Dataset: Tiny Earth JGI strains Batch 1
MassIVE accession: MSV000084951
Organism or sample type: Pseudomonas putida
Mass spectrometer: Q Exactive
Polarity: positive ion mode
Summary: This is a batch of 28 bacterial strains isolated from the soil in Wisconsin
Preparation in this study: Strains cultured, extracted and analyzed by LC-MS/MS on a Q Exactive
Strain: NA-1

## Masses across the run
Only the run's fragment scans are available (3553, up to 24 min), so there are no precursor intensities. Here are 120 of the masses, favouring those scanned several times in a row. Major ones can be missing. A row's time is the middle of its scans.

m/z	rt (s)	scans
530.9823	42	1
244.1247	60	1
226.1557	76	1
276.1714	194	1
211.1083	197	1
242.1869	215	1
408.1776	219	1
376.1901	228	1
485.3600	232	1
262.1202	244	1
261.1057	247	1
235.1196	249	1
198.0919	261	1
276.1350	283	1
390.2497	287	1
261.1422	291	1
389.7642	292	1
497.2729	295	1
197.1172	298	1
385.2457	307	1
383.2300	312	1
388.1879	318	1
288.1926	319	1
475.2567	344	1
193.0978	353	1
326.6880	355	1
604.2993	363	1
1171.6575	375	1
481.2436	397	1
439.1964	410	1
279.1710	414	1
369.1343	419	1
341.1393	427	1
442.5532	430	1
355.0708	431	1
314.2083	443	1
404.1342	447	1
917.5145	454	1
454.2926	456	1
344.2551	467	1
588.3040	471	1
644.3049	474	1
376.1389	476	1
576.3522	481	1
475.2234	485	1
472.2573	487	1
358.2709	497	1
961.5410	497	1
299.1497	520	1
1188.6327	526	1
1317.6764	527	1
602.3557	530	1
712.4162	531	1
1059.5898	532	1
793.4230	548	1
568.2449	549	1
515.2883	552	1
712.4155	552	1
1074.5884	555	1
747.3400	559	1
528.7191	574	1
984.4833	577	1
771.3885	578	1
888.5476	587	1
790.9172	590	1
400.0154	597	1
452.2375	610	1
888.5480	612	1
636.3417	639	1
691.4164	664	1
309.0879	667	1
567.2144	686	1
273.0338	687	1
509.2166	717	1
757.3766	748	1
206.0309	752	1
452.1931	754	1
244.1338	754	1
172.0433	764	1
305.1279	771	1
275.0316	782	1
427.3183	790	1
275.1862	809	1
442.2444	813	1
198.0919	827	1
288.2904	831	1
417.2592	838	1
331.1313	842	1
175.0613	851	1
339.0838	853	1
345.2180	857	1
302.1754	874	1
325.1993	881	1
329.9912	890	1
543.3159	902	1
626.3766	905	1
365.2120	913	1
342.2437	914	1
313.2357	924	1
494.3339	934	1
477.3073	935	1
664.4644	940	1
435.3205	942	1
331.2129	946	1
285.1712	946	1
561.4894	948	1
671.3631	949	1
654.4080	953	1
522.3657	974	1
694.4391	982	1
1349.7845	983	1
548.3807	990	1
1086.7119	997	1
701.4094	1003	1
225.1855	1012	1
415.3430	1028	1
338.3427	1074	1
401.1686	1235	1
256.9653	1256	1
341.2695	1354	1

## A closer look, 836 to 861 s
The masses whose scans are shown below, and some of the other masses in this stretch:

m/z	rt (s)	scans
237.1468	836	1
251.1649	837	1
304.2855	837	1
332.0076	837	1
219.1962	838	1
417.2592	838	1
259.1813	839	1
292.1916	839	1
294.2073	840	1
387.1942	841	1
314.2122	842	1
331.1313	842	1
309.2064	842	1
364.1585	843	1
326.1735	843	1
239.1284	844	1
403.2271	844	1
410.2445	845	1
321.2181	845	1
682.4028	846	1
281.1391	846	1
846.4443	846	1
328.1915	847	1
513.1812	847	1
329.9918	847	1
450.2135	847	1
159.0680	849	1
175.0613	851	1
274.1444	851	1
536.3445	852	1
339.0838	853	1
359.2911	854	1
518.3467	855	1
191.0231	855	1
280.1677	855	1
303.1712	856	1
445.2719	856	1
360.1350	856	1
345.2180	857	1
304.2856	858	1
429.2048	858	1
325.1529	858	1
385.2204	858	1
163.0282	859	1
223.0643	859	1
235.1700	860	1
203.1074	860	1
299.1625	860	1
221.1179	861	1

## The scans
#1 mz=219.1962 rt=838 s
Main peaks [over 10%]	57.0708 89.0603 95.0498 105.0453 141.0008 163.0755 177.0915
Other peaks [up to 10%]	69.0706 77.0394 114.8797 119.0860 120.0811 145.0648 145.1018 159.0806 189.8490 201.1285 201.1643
Best ion formula, uncertain: C12H27O3+. This spectrum alone may not be enough to confirm it.

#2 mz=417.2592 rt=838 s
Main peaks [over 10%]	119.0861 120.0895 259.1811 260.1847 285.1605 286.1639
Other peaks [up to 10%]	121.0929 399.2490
Fragments with one fitting formula: 119.0861 C9H11+. No confident formula. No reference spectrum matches.

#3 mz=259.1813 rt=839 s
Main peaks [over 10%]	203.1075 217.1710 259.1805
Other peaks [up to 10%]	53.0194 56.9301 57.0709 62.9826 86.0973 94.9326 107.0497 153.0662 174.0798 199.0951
Precursor loses C2H2O to 217.1710. Fragments with one fitting formula: 107.0497 C7H7O+, 86.0973 C5H12N+. No confident formula. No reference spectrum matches.

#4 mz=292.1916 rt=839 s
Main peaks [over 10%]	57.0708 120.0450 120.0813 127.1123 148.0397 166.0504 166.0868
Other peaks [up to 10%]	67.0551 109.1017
Assigned ions: 120.0450 C7H6NO+, 57.0708 C4H9+. C17H26NO3+; most likely C17H25NO3 as [M+H]+. No structure assigned. Estimated probability 0.99.

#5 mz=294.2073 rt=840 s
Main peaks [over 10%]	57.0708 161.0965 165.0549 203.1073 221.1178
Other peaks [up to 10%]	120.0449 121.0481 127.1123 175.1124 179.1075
Assigned product ions: 221.1178 C13H17O3+, 57.0708 C4H9+. Composition C17H28NO3+; not identified further. Estimated probability 1.00. Likely class: Benzene and substituted derivatives.

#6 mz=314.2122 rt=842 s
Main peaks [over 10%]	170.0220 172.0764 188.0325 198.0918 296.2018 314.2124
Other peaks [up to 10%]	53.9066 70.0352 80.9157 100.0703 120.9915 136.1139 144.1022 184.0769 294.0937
Precursor loses H2O to 296.2018. Best ion formula, uncertain: C20H28NO2+. Estimated probability 0.87.
Possible structures for C20H27NO2 [M+H]+ (probability):
  Kobusine, C=C1C2CC3C4N5CC6(C)CCCC47C6C5CC3(C1O)C7C2O (11%)
  C=C1C2CC3C4N5CC6(C)CCCC47C(C2)C3(CC5(O)C67)C1O (10%)
  C=C1CC23CC4(O)C5C6(C)CCCC57C(C2C(O)C1CC37)N4C6 (8%)
  3-ethyl-2-[(E)-1-hydroxynon-2-enyl]-1H-quinolin-4-one, CCCCCCC=CC(O)c1[nH]c2ccccc2c(=O)c1CC (4%)
  other (67%)

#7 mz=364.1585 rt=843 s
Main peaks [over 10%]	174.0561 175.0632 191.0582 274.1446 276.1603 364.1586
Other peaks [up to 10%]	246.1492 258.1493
Ranked ion formulas (unconfirmed): C19H26NO4S+ 0.85. The first would be C19H25NO4S as [M+H]+. If C19H26NO4S+: fragments: 276.1603 C16H22NO3+, 274.1446 C16H20NO3+. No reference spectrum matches.

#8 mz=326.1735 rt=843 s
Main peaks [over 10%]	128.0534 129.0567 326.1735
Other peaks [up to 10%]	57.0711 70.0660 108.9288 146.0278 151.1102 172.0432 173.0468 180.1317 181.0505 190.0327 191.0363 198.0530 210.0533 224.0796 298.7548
Best ion formula, uncertain: C18H25NNaO3+. This ion alone may not settle the call.

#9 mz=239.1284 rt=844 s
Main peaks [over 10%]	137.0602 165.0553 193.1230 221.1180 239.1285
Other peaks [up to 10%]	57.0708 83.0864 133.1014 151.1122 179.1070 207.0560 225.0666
C13H19O4+; most likely C13H18O4 as [M+H]+. No structure assigned. Estimated probability 0.97.

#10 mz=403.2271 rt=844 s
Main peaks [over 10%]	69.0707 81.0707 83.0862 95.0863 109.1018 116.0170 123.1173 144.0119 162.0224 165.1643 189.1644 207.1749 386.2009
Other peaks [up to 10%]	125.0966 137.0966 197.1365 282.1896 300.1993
Assigned ions: 207.1749 C14H23O+, 162.0224 C5H8NO3S+, 116.0170 C4H6NOS+. Composition C19H35N2O5S+; not identified further. Estimated probability 0.97. Likely class: Carboxylic acids and derivatives.

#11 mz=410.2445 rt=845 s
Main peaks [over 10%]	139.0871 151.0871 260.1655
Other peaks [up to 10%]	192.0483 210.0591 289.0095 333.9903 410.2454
Fragments: 260.1655 C16H22NO2+, 151.0871 C8H11N2O+, 139.0871 C7H11N2O+. C24H32N3O3+; most likely C24H31N3O3 as [M+H]+. No structure assigned. Estimated probability 0.76.

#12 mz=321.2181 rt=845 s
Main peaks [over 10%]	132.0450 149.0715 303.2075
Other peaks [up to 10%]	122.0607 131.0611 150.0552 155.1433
Assigned product ions: 303.2075 C18H27N2O2+, 150.0552 C8H8NO2+, 149.0715 C8H9N2O+, 132.0450 C8H6NO+, 131.0611 C8H7N2+, 122.0607 C7H8NO+. C18H29N2O3+; most likely C18H28N2O3 as [M+H]+. No structure assigned. Estimated probability 0.80.

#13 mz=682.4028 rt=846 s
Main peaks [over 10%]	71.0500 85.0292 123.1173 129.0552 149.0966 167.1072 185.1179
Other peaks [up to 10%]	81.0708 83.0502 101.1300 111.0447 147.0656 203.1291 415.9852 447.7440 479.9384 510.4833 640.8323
Peaks explained: 185.1179 C10H17O3+, 167.1072 C10H15O2+. Best ion formula, uncertain: C32H60NO14+. Estimated probability 0.83.

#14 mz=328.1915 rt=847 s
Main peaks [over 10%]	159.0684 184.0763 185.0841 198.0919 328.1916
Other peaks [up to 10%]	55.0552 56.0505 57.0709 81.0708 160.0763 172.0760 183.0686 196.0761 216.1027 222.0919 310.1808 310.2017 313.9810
Peaks explained: 310.1808 C20H24NO2+, 216.1027 C13H14NO2+, 198.0919 C13H12NO+, 184.0763 C12H10NO+, 172.0760 C11H10NO+, 56.0505 C3H6N+. Formula only (level 4): ion C20H26NO3+; adduct uncertain.

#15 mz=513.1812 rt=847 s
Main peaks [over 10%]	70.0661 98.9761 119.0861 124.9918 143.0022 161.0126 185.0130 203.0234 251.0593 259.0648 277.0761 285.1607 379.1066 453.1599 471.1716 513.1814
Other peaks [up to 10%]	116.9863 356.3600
Precursor loses C2H2O to 471.1716, C2H4O2 to 453.1599. Fragments with one fitting formula: 119.0861 C9H11+. No confident formula. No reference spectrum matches.

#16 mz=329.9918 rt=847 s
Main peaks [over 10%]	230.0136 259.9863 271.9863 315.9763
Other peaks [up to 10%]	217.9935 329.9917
Likely inorganic or metal-containing ion. Estimated probability 0.80.

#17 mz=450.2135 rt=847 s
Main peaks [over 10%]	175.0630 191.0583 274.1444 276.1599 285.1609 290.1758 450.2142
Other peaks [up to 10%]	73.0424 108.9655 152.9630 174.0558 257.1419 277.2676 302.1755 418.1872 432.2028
Best ion formula, uncertain: C23H32NO8+. Estimated probability 0.57.

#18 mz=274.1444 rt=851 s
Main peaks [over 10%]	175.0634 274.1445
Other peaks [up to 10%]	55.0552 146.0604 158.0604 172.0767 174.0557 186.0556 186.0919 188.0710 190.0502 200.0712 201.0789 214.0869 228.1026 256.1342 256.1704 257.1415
Peaks explained: 228.1026 C14H14NO2+, 200.0712 C12H10NO2+, 186.0919 C12H12NO+, 146.0604 C9H8NO+. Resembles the [M+H]+ spectrum of HMHQ-N-oxide:db (CCCCC=CCc1c(C)c(O)c2ccccc2[n+]1[O-], m/z 272.1645); the precursor differs by +O -CH2. Ion C16H20NO3+, neutral C16H19NO3. Treat the relationship as a lead only.

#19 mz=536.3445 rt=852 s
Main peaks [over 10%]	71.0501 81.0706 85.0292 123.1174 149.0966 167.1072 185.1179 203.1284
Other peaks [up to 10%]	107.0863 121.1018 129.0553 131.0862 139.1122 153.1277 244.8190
Assigned ions: 185.1179 C10H17O3+, 167.1072 C10H15O2+, 149.0966 C10H13O+, 123.1174 C9H15+. Best ion formula, uncertain: C26H50NO10+. Estimated probability 0.82.

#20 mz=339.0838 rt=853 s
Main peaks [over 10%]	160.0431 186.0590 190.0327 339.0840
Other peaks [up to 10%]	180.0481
Fragments: 190.0327 C10H8NOS+, 186.0590 C8H12NO2S+, 160.0431 C6H10NO2S+. C15H18N2O3S2, [M+H]+: Pyochelin Methyl Ester or an isomer (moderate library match). COC(=O)C1CSC(C2CSC(c3ccccc3O)=N2)N1C

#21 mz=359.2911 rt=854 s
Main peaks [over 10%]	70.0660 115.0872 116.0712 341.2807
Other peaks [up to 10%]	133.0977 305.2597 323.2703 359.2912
Precursor loses H2O to 341.2807. Peaks explained: 115.0872 C5H11N2O+, 70.0660 C4H8N+. Likely 3-hydroxytetradecanoyl ornithine, CCCCCCCCCCCC(O)CC(=O)NC(CCCN)C(=O)O or a close isomer (C19H38N2O4, [M+H]+). Estimated probability 0.71.

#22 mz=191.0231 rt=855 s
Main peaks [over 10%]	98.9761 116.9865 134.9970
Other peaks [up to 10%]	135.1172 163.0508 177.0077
Probably not a sample metabolite as such: calcium adduct ion, CaC5H11O5+. Estimated probability 0.88.

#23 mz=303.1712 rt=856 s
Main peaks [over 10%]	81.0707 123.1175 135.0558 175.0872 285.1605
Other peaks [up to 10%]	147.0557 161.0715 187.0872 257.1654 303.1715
Assigned product ions: 285.1605 C17H21N2O2+, 123.1175 C9H15+, 81.0707 C6H9+. C17H23N2O3+; most likely C17H22N2O3 as [M+H]+. No structure assigned. Estimated probability 0.94.

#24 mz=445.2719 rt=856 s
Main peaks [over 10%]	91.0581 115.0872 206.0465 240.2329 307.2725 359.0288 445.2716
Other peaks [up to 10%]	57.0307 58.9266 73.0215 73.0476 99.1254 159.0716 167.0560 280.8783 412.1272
Fragments: 307.2725 C17H36N2NaO+, 240.2329 C15H30NO+, 115.0872 C5H11N2O+, 91.0581 C4H11S+. Likely CCCCCCCCCCCC(=O)NCCC[N+](C)(C)CC(O)CS(=O)(=O)[O-] or a close isomer (C20H42N2O5S, [M+Na]+). Estimated probability 0.73. Likely class: Fatty Acyls.

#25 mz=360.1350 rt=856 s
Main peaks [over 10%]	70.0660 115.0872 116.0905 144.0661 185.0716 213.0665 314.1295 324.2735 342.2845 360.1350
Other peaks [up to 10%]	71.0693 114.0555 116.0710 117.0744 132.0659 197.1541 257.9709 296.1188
Precursor loses CH2O2 to 314.1295. Peaks explained: 314.1295 C20H16N3O+, 213.0665 C12H9N2O2+, 185.0716 C11H9N2O+, 144.0661 C6H10NO3+, 116.0710 C5H10NO2+, 70.0660 C4H8N+. Best ion formula, uncertain: C21H18N3O3+. Estimated probability 0.61.
Possible structures for C21H17N3O3 [M+H]+ (probability):
  O=C(O)CN=C(c1ccccc1)c1ccccc1NC(=O)c1ccccn1 (19%)
  other (81%)

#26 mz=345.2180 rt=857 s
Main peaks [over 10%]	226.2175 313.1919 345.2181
Best ion formula, uncertain: C20H29N2O3+. Estimated probability 0.60.
Possible structures for C20H28N2O3 [M+H]+ (probability):
  COC1(c2cccc(C(N)=O)c2)C2CCCC1CN(CC1(O)CC1)C2 (12%)
  other (88%)

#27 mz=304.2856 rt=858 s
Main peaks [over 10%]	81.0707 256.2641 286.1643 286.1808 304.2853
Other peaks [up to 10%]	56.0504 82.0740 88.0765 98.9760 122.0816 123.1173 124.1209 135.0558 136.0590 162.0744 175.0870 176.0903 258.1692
Composition C17H38NO3+; not identified further. A better scan would help confirm this.

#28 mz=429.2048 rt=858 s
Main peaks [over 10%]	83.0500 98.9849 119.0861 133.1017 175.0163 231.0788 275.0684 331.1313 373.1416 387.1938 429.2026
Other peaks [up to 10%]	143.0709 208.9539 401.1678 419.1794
Precursor loses C2H2O to 387.1938, C4H8 to 373.1416. Ranked ion formulas (unconfirmed): C21H34O7P+ 0.70; C26H30NaO4+ 0.13. The first would be C21H33O7P as [M+H]+. If C21H34O7P+: peaks explained: 373.1416 C17H26O7P+, 331.1313 C15H24O6P+, 133.1017 C10H13+, 98.9849 H4O4P+. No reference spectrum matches.

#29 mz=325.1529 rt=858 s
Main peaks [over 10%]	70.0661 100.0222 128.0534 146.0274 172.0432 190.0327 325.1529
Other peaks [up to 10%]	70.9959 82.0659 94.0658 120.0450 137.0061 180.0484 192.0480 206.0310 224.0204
Comes out with scan 23, and together they fit one molecule, C17H22N2O3, as [M+H]+ there and [M+Na]+ here. The ion is then C17H22N2NaO3+.

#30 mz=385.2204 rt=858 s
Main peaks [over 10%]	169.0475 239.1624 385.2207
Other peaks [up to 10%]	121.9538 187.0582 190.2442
Precursor loses C6H10O4 to 239.1624. Assigned ions: 239.1624 C12H24NaO3+, 169.0475 C6H10NaO4+. Best ion formula, uncertain: C18H34NaO7+. Estimated probability 0.87.
Possible structures for C18H34O7 [M+Na]+ (probability):
  CCCCCCCCC(CC(=O)OC)OC1OC(C)C(O)C(O)C1O (12%)
  other (88%)

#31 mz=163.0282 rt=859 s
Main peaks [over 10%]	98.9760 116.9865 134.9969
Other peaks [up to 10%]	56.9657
Likely inorganic or metal-containing ion. Estimated probability 0.80.

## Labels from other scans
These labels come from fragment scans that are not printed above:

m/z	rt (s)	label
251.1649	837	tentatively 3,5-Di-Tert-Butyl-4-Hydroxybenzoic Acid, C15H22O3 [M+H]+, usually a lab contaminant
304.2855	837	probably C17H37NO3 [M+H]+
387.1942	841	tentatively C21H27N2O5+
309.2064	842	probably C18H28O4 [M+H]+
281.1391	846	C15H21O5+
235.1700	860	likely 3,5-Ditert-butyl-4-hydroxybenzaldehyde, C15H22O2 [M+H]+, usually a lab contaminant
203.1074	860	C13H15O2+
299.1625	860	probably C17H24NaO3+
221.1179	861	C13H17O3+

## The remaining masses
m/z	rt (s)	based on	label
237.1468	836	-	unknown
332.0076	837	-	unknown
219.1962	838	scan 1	tentatively C12H27O3+
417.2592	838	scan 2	unknown
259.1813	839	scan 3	unknown
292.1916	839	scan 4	probably C17H25NO3 [M+H]+
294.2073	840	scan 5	C17H28NO3+
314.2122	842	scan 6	tentatively C20H28NO2+
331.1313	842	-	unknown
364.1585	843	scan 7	unknown
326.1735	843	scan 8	tentatively C18H25NNaO3+
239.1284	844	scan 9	probably C13H18O4 [M+H]+
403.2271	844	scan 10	C19H35N2O5S+
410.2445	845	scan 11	probably C24H31N3O3 [M+H]+
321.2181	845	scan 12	probably C18H28N2O3 [M+H]+
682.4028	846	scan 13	tentatively C32H60NO14+
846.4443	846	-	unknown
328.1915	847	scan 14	C20H26NO3+
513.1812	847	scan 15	unknown
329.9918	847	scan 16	probably an inorganic or metal-containing ion
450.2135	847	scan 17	tentatively C23H32NO8+
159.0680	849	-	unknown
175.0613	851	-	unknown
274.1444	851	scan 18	probably C16H19NO3 [M+H]+
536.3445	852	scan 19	tentatively C26H50NO10+
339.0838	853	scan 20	tentatively Pyochelin Methyl Ester or an isomer, C15H18N2O3S2 [M+H]+
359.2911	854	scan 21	likely 3-hydroxytetradecanoyl ornithine or an isomer, C19H38N2O4 [M+H]+
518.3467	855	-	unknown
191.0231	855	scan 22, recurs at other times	probably a calcium adduct ion (perhaps background, or a peak's tail)
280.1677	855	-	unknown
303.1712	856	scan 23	probably C17H22N2O3 [M+H]+
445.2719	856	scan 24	likely CCCCCCCCCCCC(=O)NCCC[N+](C)(C)CC(O)CS(=O)(=O)[O-] or an isomer, C20H42N2O5S [M+Na]+, usually a lab contaminant
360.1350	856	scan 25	tentatively C21H18N3O3+
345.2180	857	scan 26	tentatively C20H29N2O3+
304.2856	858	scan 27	probably C17H38NO3+
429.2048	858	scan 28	unknown
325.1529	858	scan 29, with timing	probably [M+Na]+ of the molecule that gives 303.1712 (C17H22N2O3)
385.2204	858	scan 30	tentatively C18H34NaO7+
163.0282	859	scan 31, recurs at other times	probably an inorganic or metal-containing ion (perhaps background, or a peak's tail)
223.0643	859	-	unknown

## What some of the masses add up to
- At 856 s, 2 masses probably come from one molecule, C17H22N2O3: 303.1712 [M+H]+ and 325.1529 [M+Na]+.